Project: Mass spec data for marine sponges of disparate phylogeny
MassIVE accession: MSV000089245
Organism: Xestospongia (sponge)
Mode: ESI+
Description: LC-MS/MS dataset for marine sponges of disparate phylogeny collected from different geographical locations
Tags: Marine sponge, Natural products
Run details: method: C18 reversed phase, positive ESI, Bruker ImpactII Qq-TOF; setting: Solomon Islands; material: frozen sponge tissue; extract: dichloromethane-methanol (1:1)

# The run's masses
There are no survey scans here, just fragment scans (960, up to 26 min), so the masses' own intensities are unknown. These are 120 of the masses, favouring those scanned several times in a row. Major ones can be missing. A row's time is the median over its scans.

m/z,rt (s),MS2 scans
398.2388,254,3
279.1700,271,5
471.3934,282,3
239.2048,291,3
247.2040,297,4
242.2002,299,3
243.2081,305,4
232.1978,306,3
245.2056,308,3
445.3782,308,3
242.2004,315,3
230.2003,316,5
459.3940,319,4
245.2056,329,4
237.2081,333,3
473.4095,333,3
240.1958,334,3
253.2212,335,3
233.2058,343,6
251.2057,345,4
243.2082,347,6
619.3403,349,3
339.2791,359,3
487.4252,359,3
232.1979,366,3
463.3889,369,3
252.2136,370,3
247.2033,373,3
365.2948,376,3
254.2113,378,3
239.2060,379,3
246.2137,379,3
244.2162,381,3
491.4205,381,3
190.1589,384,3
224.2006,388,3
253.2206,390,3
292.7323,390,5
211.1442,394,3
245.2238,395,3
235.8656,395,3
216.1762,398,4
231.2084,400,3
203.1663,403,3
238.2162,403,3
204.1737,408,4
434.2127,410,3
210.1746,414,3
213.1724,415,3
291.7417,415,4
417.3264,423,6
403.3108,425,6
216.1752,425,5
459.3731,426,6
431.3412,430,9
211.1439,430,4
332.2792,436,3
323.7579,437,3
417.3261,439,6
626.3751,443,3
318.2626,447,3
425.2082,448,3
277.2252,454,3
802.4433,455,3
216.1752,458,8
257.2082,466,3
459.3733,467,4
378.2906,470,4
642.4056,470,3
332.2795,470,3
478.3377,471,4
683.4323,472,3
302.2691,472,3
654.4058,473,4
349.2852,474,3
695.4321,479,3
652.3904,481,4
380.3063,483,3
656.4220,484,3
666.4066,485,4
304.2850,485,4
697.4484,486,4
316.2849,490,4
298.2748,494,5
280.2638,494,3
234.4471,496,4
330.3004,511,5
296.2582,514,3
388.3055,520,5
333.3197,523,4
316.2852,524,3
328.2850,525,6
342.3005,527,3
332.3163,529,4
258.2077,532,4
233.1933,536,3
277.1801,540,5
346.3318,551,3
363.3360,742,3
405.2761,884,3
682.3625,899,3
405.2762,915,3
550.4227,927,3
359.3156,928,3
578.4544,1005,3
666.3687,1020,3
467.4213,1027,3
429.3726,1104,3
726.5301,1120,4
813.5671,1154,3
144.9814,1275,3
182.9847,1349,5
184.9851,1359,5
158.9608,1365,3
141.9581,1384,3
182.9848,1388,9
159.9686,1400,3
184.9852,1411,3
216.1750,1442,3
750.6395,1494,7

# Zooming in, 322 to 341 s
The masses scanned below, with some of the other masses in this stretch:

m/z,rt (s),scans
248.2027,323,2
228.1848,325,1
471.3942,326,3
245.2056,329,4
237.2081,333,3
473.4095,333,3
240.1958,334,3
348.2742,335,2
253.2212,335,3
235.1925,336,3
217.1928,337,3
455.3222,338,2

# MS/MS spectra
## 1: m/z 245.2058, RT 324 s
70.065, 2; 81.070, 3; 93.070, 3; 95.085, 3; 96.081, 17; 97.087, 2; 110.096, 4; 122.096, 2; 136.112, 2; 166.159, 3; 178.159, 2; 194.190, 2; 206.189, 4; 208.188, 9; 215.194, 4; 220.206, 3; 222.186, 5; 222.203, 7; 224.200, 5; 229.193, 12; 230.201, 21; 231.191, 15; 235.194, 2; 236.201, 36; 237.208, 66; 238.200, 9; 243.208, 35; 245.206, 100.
No confident formula. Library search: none.

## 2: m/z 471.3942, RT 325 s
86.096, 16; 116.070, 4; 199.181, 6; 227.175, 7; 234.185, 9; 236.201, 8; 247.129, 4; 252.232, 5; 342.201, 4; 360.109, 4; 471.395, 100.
Ion C30H51N2O2+, likely [M+H]+ of C30H50N2O2; structure open. This scan alone may not settle the call.
Assigned peaks: 471.395: C30H51N2O2+ (precursor); 252.232: C16H30NO+; 236.201: C15H26NO+; 234.185: C15H24NO+; 227.175: C12H23N2O2+; 199.181: C11H23N2O+; 116.070: C5H10NO2+; 86.096: C5H12N+
Structure candidates for C30H50N2O2 [M+H]+, most likely first: Petrosin, CC1CN2CCCC3CCCCCC4C(=O)C(C)CN5CCCC(CCCCCC(C1=O)C32)C45: 0.12; not listed: 0.88

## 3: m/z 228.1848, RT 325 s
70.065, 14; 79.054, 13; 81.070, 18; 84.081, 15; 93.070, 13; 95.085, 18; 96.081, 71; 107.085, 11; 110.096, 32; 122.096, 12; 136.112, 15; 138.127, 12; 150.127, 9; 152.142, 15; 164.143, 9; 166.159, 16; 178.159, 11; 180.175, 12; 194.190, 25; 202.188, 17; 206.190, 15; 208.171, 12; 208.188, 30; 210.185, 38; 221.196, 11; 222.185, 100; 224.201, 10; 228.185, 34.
Fragments with one fitting formula: 166.159 C11H20N+. No confident formula. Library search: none.

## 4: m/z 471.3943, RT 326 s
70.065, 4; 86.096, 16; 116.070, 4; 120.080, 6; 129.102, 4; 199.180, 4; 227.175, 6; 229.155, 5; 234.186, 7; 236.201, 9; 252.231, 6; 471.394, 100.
Possibly a dimer of the ion at 236.201. Candidate ion formulas, none certain: C30H51N2O2+, score 0.66. The first would be C30H50N2O2 as [M+H]+. Under C30H51N2O2+: assigned product ions: 252.231 C16H30NO+, 236.201 C15H26NO+, 234.186 C15H24NO+, 227.175 C12H23N2O2+, 199.180 C11H23N2O+, 129.102 C6H13N2O+, 116.070 C5H10NO2+, 86.096 C5H12N+, 70.065 C4H8N+. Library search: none.

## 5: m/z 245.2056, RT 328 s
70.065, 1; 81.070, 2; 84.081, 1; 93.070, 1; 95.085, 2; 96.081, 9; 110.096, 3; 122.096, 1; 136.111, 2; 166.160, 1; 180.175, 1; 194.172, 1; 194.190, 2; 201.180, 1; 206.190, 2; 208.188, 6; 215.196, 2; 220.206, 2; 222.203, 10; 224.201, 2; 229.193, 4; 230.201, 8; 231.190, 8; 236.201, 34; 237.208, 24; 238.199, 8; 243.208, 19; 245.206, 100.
No confident formula. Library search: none.

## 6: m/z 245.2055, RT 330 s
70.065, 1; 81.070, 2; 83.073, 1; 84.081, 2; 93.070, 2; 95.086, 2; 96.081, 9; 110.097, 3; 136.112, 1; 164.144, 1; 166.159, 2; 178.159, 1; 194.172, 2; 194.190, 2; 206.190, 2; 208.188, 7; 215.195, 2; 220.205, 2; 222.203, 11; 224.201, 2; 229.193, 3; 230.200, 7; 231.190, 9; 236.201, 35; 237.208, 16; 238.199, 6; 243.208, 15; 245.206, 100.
No confident formula. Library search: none.

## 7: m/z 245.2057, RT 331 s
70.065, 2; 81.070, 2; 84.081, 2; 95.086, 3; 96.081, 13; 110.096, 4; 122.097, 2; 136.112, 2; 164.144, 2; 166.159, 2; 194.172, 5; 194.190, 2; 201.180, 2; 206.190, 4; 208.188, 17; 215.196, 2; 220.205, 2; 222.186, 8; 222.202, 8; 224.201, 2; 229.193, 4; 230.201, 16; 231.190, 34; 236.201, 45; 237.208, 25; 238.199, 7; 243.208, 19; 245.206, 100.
No confident formula. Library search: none.

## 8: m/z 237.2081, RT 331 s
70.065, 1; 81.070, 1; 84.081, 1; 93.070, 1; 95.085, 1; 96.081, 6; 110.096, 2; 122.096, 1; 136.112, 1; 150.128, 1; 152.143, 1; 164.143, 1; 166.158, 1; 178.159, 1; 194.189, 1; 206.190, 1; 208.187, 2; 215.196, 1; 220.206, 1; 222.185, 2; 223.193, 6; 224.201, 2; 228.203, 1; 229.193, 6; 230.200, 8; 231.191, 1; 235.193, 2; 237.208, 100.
Fragments with one fitting formula: 164.143 C11H18N+, 152.143 C10H18N+, 150.128 C10H16N+, 136.112 C9H14N+, 122.096 C8H12N+, 110.096 C7H12N+, 96.081 C6H10N+, 84.081 C5H10N+, 70.065 C4H8N+. No confident formula. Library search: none.

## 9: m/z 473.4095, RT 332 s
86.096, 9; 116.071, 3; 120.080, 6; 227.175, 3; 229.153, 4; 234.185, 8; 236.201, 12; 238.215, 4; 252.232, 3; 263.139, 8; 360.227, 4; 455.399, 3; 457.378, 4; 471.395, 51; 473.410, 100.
Ion C30H53N2O2+, likely [M+H]+ of C30H52N2O2; structure open.

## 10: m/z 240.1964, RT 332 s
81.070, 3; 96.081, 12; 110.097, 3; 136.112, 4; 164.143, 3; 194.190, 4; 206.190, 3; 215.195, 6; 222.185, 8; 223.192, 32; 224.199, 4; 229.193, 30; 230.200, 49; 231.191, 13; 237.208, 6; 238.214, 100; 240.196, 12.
Tentative composition C14H26NO2+. Some main peaks are unassigned, so the spectrum may be mixed.

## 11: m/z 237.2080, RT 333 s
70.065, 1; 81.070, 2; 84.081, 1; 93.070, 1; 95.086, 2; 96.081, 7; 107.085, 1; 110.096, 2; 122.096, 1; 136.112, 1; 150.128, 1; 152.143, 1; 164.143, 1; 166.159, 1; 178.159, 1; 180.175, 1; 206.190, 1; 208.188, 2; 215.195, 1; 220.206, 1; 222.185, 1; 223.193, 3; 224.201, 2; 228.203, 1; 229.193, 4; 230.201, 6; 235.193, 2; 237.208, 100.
Fragments with one fitting formula: 166.159 C11H20N+, 164.143 C11H18N+, 152.143 C10H18N+, 150.128 C10H16N+, 136.112 C9H14N+, 122.096 C8H12N+, 110.096 C7H12N+, 96.081 C6H10N+, 84.081 C5H10N+, 70.065 C4H8N+. Often a marker: 70.065 (proline immonium); isomers are possible. No confident formula. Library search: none.

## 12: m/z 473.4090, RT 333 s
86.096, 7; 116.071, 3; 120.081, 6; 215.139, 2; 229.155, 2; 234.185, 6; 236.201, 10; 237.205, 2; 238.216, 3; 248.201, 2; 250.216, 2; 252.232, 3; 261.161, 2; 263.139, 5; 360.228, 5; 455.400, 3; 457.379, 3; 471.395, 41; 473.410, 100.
Ion C30H53N2O2+, likely [M+H]+ of C30H52N2O2; structure open.

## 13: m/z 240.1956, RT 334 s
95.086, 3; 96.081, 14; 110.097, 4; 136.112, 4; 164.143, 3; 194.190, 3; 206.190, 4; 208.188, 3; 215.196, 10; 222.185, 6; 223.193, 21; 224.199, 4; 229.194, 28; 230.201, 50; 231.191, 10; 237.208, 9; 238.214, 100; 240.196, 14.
Tentative composition C14H26NO2+. Some main peaks are unassigned, so the spectrum may be mixed.

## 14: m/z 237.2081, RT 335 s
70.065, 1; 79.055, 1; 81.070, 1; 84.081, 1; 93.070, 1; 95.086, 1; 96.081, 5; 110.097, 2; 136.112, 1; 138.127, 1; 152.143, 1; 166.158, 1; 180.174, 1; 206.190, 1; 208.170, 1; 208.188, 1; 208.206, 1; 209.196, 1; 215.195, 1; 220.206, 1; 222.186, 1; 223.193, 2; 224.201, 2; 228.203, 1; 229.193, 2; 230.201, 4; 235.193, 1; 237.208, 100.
Fragments with one fitting formula: 152.143 C10H18N+, 138.127 C9H16N+, 136.112 C9H14N+, 110.097 C7H12N+, 96.081 C6H10N+, 84.081 C5H10N+, 70.065 C4H8N+. Often a marker: 84.081 (lysine or pipecolate immonium); isomers are possible. No confident formula. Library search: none.

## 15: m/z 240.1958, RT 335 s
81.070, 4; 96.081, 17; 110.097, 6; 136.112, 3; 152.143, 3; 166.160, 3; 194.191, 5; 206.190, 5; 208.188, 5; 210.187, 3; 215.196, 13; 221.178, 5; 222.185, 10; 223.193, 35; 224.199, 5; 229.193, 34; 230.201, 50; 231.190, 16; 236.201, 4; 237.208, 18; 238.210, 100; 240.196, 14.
Tentative composition C14H26NO2+. Some main peaks are unassigned, so the spectrum may be mixed.

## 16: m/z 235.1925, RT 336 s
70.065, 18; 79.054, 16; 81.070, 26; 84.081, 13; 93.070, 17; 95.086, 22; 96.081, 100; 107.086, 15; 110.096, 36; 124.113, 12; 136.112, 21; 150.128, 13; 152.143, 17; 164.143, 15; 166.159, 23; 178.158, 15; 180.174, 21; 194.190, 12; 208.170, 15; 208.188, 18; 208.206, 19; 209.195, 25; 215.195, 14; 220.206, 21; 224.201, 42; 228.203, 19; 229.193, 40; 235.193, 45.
Fragments with one fitting formula: 166.159 C11H20N+, 164.143 C11H18N+, 152.143 C10H18N+, 150.128 C10H16N+, 136.112 C9H14N+, 124.113 C8H14N+, 110.096 C7H12N+, 96.081 C6H10N+, 84.081 C5H10N+, 70.065 C4H8N+. Often a marker: 70.065 (proline immonium); isomers are possible. No confident formula. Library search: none.

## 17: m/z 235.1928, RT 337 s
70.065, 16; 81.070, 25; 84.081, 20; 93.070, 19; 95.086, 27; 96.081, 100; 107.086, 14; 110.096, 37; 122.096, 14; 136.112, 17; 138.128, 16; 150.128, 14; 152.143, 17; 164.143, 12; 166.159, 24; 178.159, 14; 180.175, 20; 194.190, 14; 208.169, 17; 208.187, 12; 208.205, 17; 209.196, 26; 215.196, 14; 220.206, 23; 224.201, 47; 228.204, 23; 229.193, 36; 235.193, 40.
Fragments with one fitting formula: 166.159 C11H20N+, 164.143 C11H18N+, 152.143 C10H18N+, 150.128 C10H16N+, 138.128 C9H16N+, 136.112 C9H14N+, 122.096 C8H12N+, 110.096 C7H12N+, 96.081 C6H10N+, 84.081 C5H10N+, 70.065 C4H8N+. Often a marker: 84.081 (lysine or pipecolate immonium), 70.065 (proline immonium); isomers are possible. No confident formula. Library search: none.

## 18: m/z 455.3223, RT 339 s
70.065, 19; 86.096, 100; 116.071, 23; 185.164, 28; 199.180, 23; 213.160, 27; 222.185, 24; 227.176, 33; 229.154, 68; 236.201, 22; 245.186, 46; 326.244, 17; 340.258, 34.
Ion C23H43N4O5+, likely [M+H]+ of C23H42N4O5; structure open.
Assigned peaks: 340.258: C18H34N3O3+; 326.244: C17H32N3O3+; 245.186: C12H25N2O3+; 236.201: C15H26NO+; 229.154: C11H21N2O3+; 227.176: C12H23N2O2+; 222.185: C14H24NO+; 213.160: C11H21N2O2+; 199.180: C11H23N2O+; 185.164: C10H21N2O+; 116.071: C5H10NO2+; 86.096: C5H12N+; 70.065: C4H8N+

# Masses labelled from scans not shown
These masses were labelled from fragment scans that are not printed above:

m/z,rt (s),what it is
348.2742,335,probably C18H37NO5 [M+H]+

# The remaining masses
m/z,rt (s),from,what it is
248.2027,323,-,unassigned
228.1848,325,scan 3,unassigned
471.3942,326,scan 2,probably C30H50N2O2 [M+H]+
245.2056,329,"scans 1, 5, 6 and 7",unassigned
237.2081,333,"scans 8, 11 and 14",unassigned
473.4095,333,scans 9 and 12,probably C30H52N2O2 [M+H]+
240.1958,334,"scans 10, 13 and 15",tentatively C14H26NO2+ (the spectrum may be mixed)
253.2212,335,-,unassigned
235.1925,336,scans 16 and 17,unassigned
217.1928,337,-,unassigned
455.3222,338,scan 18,probably C23H42N4O5 [M+H]+